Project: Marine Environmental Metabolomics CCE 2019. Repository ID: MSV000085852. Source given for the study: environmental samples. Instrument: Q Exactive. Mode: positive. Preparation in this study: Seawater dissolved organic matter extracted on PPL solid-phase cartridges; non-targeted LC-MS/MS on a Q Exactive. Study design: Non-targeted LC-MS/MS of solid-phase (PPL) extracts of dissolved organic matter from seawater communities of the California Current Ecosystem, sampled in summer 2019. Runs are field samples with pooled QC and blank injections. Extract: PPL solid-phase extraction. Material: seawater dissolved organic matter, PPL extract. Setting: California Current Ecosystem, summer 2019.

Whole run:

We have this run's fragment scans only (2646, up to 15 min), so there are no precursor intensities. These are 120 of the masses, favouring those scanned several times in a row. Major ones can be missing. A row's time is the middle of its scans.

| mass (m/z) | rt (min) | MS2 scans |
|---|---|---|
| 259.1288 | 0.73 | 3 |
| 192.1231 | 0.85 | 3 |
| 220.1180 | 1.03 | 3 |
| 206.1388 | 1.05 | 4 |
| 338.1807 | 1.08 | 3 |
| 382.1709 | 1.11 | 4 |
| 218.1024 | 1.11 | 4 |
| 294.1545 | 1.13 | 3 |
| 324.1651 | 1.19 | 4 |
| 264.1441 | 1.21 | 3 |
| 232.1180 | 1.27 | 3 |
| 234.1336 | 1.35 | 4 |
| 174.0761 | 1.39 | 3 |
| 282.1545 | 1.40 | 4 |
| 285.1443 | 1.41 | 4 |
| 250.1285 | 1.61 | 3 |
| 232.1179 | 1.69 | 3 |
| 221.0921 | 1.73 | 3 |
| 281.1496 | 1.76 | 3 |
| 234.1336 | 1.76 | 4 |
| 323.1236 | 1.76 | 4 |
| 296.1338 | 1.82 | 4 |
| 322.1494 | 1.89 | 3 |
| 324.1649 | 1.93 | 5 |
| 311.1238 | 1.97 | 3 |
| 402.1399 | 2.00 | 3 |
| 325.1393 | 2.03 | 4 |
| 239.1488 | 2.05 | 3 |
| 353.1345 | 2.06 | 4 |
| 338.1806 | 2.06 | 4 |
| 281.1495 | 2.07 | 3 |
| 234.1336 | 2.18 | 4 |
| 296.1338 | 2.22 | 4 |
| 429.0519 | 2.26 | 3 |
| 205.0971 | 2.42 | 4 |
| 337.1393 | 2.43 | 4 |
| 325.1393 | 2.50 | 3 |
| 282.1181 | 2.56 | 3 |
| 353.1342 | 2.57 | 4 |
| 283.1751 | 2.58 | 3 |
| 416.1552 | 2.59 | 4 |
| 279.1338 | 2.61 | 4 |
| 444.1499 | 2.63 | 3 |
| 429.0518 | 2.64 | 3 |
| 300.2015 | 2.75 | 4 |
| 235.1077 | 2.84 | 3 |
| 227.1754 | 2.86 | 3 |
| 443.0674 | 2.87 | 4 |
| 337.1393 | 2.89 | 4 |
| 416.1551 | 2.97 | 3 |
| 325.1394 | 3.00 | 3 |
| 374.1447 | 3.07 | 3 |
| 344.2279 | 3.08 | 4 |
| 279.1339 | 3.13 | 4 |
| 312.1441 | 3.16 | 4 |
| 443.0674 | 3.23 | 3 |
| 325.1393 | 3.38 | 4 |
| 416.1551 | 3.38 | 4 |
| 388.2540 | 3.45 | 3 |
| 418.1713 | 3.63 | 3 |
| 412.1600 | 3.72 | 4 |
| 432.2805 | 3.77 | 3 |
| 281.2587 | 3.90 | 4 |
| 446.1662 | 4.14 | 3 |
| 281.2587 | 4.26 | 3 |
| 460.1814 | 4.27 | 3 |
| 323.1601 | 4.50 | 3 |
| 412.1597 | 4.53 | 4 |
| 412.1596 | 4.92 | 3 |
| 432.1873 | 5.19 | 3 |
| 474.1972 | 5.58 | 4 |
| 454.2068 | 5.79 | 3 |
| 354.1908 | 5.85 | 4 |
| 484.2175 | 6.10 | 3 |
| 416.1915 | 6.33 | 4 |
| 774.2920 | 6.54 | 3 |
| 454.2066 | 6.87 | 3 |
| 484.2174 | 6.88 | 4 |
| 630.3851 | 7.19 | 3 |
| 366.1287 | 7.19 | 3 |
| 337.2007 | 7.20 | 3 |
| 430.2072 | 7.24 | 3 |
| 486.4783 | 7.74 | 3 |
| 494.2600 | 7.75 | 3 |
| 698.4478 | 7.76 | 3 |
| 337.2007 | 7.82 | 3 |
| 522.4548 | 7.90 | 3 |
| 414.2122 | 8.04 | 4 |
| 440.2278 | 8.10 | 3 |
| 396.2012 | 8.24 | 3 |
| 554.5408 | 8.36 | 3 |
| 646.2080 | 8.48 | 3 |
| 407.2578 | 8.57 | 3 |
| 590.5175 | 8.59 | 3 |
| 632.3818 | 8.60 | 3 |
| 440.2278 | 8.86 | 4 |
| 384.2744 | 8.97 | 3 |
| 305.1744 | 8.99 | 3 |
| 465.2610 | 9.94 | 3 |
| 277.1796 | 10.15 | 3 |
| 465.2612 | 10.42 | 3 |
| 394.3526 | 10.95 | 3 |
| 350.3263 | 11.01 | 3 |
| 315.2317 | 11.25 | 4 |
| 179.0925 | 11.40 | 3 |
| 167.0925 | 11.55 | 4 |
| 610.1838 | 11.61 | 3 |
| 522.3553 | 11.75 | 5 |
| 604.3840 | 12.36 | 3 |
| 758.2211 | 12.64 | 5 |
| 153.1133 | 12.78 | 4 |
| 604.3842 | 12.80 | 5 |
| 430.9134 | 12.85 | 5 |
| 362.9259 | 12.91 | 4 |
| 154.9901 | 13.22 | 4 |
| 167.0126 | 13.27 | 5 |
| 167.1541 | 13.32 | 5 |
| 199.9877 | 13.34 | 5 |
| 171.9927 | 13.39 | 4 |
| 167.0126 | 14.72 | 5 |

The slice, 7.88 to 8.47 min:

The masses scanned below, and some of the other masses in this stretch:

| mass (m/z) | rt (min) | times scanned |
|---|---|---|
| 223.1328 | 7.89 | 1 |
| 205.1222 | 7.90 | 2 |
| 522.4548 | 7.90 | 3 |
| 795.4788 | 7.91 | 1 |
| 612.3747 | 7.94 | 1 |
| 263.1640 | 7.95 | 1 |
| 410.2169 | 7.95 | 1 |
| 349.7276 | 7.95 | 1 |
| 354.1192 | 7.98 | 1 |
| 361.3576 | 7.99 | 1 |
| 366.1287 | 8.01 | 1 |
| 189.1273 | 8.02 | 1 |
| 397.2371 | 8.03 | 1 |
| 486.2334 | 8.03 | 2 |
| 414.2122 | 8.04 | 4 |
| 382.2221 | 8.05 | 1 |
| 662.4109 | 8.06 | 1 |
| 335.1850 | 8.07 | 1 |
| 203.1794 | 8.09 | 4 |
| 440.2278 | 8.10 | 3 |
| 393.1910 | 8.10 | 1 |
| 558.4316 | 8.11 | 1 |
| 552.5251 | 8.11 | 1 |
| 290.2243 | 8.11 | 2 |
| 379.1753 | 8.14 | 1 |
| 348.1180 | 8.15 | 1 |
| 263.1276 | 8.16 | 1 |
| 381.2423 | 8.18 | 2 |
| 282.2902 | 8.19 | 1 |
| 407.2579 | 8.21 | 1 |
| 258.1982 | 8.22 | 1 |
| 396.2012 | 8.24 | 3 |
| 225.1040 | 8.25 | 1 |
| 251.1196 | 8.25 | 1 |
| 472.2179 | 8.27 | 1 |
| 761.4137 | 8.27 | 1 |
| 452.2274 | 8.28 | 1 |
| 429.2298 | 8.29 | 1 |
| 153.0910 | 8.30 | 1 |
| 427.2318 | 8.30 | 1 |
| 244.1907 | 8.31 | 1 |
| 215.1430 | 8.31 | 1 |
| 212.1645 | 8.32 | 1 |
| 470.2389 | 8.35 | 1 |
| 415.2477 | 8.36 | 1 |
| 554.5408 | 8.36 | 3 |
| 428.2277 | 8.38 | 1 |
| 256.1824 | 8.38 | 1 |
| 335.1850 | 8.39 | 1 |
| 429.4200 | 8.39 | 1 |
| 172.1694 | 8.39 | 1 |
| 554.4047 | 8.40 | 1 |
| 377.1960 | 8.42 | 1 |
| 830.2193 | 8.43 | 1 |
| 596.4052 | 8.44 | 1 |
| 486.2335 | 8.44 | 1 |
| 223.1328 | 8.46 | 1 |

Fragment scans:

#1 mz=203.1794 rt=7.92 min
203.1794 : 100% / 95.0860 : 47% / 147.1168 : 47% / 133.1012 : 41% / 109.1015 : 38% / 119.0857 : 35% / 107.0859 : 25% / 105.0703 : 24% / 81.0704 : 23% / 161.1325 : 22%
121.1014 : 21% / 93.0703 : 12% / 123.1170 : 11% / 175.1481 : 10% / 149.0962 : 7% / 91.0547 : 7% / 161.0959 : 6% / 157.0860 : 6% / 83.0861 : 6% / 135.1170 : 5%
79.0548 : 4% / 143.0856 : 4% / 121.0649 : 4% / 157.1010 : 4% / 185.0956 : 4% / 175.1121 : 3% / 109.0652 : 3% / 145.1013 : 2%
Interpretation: Peaks explained: 147.1168 C11H15+, 133.1012 C10H13+, 95.0860 C7H11+. Composition C15H23+; not identified further. Confidence 1.00.

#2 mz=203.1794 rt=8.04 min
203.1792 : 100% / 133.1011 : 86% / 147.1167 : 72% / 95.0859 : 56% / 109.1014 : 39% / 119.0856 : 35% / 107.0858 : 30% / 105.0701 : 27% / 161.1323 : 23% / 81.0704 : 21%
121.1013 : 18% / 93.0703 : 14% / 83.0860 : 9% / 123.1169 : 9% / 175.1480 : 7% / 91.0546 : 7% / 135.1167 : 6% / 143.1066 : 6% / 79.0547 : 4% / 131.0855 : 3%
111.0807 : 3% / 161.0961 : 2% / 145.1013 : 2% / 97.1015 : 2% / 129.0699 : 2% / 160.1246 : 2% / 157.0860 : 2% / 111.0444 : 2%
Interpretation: Composition C15H23+; not identified further. Confidence 1.00.

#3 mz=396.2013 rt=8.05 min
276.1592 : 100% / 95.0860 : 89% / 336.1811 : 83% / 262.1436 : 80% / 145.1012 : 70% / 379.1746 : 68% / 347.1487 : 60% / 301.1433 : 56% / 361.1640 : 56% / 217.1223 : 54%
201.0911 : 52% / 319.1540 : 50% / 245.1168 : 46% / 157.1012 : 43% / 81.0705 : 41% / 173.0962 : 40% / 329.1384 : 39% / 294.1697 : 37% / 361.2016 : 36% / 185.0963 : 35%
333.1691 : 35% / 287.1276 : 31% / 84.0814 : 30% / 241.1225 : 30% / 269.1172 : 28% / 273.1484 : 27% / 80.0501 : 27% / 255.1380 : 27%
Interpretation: Composition C20H30NO7+; not identified further. Confidence 0.99.

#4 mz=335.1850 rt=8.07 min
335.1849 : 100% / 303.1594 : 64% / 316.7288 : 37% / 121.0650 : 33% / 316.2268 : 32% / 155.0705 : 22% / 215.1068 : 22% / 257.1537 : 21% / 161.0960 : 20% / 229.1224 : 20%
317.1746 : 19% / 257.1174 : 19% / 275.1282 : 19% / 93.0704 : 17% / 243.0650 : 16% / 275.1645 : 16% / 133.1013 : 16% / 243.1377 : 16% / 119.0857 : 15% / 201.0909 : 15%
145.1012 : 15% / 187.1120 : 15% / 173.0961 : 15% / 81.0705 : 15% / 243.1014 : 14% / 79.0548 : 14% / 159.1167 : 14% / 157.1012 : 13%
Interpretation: Peaks explained: 303.1594 C18H23O4+, 257.1537 C17H21O2+, 215.1068 C14H15O2+, 161.0960 C11H13O+, 155.0705 C8H11O3+, 121.0650 C8H9O+. Composition C19H27O5+; not identified further. Confidence 0.99.

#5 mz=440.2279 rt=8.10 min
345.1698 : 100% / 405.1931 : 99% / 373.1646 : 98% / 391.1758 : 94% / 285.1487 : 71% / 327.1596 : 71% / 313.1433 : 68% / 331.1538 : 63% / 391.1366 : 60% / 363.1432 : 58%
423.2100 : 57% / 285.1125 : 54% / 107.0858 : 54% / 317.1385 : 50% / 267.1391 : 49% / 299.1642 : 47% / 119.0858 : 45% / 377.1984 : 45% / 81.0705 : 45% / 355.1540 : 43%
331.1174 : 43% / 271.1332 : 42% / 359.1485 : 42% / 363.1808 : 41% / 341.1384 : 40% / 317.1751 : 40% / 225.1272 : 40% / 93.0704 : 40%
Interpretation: Likely formula C22H30O8 ([M+NH4]+, ion C22H34NO8+). Confidence 0.97.

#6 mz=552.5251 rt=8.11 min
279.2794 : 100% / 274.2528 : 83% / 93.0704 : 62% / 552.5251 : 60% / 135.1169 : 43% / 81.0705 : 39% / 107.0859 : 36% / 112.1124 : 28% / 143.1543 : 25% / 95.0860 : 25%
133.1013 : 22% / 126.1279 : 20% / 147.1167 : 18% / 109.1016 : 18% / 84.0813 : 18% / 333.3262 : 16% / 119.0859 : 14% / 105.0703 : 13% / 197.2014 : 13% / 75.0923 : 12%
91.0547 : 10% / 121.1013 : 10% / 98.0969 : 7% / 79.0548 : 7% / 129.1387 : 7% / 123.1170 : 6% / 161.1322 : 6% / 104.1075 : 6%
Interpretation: Ranked ion formulas (unconfirmed): C37H66N3+ 0.60. Small ions: 135.1169 C10H15+, 112.1124 C7H14N+, 107.0859 C8H11+, 93.0704 C7H9+, 81.0705 C6H9+.

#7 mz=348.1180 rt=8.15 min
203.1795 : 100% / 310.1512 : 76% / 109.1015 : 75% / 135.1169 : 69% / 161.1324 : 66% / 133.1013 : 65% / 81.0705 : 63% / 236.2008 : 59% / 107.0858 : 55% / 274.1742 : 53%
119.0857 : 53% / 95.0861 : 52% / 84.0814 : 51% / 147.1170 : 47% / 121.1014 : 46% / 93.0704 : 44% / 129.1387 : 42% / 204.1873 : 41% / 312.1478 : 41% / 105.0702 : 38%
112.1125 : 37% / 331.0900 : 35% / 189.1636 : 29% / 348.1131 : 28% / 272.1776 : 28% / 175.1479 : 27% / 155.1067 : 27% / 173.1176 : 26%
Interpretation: Small ions: 135.1169 C10H15+, 133.1013 C10H13+, 109.1015 C8H13+, 107.0858 C8H11+, 81.0705 C6H9+.

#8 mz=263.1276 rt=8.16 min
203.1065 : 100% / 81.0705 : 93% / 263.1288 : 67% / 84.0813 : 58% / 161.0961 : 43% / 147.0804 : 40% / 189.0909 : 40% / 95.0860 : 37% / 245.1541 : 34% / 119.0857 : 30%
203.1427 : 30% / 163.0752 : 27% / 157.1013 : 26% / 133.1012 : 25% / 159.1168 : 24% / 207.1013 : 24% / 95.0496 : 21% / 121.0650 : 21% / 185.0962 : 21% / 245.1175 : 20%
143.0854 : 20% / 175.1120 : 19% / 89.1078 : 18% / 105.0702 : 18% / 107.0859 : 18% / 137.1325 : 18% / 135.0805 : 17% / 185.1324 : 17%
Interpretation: Losses from the precursor: H2O to 245.1175, C2H4O2 to 203.1065. Small ions: 161.0961 C11H13O+, 147.0804 C10H11O+, 95.0860 C7H11+, 84.0813 C5H10N+, 81.0705 C6H9+.

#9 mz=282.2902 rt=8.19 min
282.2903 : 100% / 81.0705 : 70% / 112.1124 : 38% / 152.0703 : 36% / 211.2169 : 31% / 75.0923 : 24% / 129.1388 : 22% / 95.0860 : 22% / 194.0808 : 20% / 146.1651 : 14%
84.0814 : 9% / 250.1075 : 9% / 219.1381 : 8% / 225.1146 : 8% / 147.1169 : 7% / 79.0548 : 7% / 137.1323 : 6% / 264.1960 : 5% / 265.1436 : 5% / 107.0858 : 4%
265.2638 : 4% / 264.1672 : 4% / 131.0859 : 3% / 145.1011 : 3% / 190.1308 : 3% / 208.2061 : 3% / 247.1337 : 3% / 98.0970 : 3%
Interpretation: Likely formula C17H35N3 ([M+H]+, ion C17H36N3+). Confidence 0.94.
Candidates for C17H35N3 [M+H]+, with the chance of each: CC(C)=CCCC(C)=CCNCCCNCCCCN (in silico): 0.08; CC(C)=CCCC(C)=CCNCCCCNCCCN (in silico): 0.06; not listed: 0.86

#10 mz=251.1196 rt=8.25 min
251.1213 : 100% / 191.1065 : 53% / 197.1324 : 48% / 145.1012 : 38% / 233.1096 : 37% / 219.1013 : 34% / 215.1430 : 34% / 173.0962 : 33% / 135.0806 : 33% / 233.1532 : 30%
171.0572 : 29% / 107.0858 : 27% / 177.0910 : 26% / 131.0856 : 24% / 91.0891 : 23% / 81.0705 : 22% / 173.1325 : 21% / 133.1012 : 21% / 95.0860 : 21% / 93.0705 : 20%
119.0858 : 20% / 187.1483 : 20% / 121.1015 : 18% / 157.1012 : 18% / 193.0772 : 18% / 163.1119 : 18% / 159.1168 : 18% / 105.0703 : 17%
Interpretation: Losses from the precursor: H2O to 233.1096, HCl to 215.1430. Small ions: 145.1012 C11H13+, 135.0806 C9H11O+, 131.0856 C10H11+, 107.0858 C8H11+, 81.0705 C6H9+.

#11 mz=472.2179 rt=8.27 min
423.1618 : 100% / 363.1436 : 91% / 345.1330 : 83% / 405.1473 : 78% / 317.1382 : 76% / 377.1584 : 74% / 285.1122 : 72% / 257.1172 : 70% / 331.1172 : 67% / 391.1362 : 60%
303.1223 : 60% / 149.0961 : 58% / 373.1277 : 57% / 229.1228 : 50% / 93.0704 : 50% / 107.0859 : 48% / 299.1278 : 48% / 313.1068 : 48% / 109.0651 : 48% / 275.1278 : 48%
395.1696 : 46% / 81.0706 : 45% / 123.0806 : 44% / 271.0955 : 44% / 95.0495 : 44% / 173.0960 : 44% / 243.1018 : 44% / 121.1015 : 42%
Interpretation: Fragments: 363.1436 C19H23O7+, 345.1330 C19H21O6+, 257.1172 C16H17O3+, 229.1228 C15H17O2+, 149.0961 C10H13O+, 93.0704 C7H9+. Composition C22H34NO10+; not identified further. Confidence 0.99.

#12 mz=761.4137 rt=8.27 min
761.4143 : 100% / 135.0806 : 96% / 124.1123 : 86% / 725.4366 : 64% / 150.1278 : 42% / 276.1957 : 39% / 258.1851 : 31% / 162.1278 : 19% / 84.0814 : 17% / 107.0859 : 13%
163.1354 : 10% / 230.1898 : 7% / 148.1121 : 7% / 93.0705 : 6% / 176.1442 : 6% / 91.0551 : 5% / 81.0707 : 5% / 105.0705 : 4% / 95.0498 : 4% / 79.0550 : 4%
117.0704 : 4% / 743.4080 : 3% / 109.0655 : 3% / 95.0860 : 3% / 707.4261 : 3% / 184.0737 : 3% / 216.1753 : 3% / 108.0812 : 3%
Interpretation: Small ions: 162.1278 C11H16N+, 150.1278 C10H16N+, 135.0806 C9H11O+, 124.1123 C8H14N+, 84.0814 C5H10N+.

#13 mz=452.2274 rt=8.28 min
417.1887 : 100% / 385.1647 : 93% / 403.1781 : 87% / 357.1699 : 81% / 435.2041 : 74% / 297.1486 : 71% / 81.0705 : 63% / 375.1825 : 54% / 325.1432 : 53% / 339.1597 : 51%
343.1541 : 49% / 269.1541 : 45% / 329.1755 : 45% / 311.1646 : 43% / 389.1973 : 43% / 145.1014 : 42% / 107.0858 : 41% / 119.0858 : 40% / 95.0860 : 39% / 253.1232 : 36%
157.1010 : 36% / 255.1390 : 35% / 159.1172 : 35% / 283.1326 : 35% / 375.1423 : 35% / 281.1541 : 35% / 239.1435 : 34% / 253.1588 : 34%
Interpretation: Peaks explained: 385.1647 C22H25O6+, 357.1699 C21H25O5+, 325.1432 C20H21O4+, 81.0705 C6H9+. Likely formula C23H30O8 ([M+NH4]+, ion C23H34NO8+). Confidence 0.96. Class: Prenol lipids.

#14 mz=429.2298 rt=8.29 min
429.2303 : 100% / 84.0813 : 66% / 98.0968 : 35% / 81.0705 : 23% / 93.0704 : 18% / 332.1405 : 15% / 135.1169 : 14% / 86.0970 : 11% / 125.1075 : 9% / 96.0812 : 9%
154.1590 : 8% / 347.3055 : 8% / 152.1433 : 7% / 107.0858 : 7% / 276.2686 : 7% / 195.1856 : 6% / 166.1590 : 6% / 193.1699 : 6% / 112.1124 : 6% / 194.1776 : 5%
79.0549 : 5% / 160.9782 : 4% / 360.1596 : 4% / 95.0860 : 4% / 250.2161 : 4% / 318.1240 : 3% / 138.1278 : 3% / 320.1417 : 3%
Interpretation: Ranked ion formulas (unconfirmed): C25H34ClN2O2+ 0.13. Small ions: 135.1169 C10H15+, 98.0968 C6H12N+, 93.0704 C7H9+, 84.0813 C5H10N+, 81.0705 C6H9+.

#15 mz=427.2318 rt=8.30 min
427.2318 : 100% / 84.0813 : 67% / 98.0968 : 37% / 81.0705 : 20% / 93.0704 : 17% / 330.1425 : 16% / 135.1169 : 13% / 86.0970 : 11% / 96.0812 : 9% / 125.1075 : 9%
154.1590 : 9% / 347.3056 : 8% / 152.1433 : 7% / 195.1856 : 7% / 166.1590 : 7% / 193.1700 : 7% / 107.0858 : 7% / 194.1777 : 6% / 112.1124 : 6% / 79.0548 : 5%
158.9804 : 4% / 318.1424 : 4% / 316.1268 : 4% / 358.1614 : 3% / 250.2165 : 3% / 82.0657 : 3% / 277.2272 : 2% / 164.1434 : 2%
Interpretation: Small ions: 135.1169 C10H15+, 98.0968 C6H12N+, 93.0704 C7H9+, 84.0813 C5H10N+, 81.0705 C6H9+.

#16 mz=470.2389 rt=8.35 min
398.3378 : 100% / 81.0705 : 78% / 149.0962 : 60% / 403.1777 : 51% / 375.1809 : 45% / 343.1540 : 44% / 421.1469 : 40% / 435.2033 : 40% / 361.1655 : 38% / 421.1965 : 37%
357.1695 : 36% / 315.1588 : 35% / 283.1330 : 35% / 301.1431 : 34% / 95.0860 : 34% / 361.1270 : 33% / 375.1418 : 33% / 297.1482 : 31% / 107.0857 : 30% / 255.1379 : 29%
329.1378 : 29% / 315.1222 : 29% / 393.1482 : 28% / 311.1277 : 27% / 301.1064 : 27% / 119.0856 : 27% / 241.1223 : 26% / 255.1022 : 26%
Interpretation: Fragment formulas: 435.2033 C23H31O8+, 375.1809 C21H27O6+, 361.1655 C20H25O6+, 343.1540 C20H23O5+, 149.0962 C10H13O+, 81.0705 C6H9+. Tentative composition C23H36NO9+. Confidence 0.59.

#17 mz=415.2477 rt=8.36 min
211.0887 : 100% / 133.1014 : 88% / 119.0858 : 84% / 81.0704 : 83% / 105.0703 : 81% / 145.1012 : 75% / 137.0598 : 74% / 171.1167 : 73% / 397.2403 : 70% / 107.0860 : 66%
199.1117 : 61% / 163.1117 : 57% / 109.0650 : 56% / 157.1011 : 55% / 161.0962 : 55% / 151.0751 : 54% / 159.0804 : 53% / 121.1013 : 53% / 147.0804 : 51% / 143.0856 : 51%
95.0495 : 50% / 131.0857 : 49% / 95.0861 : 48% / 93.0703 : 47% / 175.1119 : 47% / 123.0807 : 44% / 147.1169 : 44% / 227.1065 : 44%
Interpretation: Likely formula C25H34O5 ([M+H]+, ion C25H35O5+). Confidence 0.84.

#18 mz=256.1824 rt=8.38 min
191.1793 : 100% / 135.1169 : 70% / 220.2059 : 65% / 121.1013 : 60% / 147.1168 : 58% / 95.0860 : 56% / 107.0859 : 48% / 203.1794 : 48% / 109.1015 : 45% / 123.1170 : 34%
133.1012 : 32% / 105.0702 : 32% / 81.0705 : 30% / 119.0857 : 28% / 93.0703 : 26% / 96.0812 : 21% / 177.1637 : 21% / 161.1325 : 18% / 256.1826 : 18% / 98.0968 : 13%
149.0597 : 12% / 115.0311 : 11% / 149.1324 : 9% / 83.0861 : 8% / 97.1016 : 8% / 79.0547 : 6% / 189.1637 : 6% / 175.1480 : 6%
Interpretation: Tentative composition C15H27ClN+. Confidence 0.61.

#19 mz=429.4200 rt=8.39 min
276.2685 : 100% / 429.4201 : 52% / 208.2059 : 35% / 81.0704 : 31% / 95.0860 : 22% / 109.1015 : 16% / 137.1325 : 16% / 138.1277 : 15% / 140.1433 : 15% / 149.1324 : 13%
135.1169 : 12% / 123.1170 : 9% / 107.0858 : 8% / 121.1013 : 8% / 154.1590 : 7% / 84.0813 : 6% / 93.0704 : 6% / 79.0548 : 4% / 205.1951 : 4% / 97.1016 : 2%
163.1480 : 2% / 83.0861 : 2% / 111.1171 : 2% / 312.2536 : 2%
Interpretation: Tentatively CC(C)=CCNCCCCN(CC=C(C)C)CC1C(C)=CCC2C(C)(C)CCCC12C or a related isomer (C29H52N2, [M+H]+). Confidence 0.51.
Candidates for C29H52N2 [M+H]+, with the chance of each: CC(C)=CCNCCCCN(CC=C(C)C)CC1C(C)=CCC2C(C)(C)CCCC12C: 0.19; CC(C)=CCCC(C)=CCCC(C)=CCNCCCCNCC=C(C)CCC=C(C)C (in silico): 0.10; not listed: 0.71

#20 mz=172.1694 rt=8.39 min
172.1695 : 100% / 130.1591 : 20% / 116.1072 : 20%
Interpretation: Fragment formulas: 130.1591 C8H20N+, 116.1072 C6H14NO+. Likely formula C10H21NO ([M+H]+, ion C10H22NO+). Confidence 0.99. Class: Carboxylic acids and derivatives.
Candidates for C10H21NO [M+H]+, with the chance of each: N,N-Dibutylacetamide, CCCCN(CCCC)C(C)=O: 0.39; not listed: 0.61

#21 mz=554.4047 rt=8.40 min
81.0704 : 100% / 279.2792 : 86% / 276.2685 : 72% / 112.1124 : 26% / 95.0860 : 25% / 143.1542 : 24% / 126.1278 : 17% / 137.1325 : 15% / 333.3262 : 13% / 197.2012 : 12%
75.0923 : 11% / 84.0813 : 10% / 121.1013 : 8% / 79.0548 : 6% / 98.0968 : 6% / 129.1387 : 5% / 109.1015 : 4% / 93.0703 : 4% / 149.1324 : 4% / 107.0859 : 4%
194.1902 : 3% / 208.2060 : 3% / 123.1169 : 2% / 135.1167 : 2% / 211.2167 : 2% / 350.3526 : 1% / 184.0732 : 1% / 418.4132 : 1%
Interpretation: Likely formula C31H55NO7 ([M+H]+, ion C31H56NO7+). This scan alone may not settle the call. Confidence 0.83.

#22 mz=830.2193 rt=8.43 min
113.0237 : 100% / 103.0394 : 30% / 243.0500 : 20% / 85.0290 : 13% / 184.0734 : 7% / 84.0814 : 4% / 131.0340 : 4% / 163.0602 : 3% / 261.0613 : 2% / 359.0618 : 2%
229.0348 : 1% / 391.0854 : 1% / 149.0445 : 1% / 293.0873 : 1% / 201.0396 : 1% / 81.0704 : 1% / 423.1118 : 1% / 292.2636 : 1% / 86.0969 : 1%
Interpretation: Small ions: 113.0237 C5H5O3+, 103.0394 C4H7O3+, 85.0290 C4H5O2+.

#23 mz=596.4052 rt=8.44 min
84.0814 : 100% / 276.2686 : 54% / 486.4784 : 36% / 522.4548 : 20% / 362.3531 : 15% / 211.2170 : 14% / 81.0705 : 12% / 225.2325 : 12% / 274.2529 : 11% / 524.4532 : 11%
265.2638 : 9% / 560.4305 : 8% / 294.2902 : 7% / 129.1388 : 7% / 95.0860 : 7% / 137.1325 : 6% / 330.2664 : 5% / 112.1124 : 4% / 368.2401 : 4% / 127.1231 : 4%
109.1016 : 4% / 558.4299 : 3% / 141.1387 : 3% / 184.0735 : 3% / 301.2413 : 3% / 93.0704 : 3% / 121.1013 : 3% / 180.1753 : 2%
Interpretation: Small ions: 137.1325 C10H17+, 129.1388 C7H17N2+, 95.0860 C7H11+, 84.0814 C5H10N+, 81.0705 C6H9+.

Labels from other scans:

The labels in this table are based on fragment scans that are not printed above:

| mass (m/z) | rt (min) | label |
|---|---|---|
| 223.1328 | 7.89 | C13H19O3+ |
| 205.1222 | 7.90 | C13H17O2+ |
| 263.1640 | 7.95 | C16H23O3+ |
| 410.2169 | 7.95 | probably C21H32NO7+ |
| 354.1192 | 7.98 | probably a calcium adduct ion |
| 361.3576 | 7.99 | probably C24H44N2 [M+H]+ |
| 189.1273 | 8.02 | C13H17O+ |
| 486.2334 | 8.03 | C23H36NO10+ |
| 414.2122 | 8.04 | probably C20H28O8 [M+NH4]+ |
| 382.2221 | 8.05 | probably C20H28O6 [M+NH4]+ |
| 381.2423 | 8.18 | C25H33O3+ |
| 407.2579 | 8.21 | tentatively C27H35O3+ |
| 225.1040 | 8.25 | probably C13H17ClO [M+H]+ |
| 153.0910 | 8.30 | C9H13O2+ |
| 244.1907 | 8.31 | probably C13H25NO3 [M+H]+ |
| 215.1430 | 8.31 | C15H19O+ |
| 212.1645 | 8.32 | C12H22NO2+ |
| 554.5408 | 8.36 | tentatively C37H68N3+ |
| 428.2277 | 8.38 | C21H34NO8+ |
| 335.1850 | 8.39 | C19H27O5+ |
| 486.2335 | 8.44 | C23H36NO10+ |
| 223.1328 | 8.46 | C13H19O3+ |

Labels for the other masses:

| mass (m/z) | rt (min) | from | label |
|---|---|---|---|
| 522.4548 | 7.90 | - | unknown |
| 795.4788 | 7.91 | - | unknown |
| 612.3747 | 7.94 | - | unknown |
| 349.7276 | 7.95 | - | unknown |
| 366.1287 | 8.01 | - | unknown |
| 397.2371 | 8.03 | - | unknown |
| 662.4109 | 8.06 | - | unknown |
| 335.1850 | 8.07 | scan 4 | C19H27O5+ |
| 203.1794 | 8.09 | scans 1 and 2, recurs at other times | C15H23+ (perhaps background, or a peak's tail) |
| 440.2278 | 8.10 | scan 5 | probably C22H30O8 [M+NH4]+ |
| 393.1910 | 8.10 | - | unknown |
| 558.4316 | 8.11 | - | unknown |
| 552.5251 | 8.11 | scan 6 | unknown |
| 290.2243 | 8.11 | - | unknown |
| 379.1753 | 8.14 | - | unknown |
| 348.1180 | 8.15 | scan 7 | unknown |
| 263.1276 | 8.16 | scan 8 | unknown |
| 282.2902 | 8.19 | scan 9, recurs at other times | probably C17H35N3 [M+H]+ (perhaps background, or a peak's tail) |
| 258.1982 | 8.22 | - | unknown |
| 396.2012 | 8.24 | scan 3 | C20H30NO7+ |
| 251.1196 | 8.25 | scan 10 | unknown |
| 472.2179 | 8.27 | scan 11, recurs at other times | C22H34NO10+ (perhaps background, or a peak's tail) |
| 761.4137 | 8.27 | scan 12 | unknown |
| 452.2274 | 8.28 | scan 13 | probably C23H30O8 [M+NH4]+ |
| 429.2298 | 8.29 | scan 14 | unknown |
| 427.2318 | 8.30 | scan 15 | unknown |
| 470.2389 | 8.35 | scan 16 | tentatively C23H36NO9+ |
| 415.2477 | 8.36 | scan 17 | probably C25H34O5 [M+H]+ |
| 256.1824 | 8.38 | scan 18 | tentatively C15H27ClN+ |
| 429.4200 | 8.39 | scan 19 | tentatively CC(C)=CCNCCCCN(CC=C(C)C)CC1C(C)=CCC2C(C)(C)CCCC12C or an isomer, C29H52N2 [M+H]+ |
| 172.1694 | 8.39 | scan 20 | probably C10H21NO [M+H]+ |
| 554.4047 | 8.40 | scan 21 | probably C31H55NO7 [M+H]+ |
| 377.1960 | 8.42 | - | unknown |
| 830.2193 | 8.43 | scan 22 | unknown |
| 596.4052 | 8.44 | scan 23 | unknown |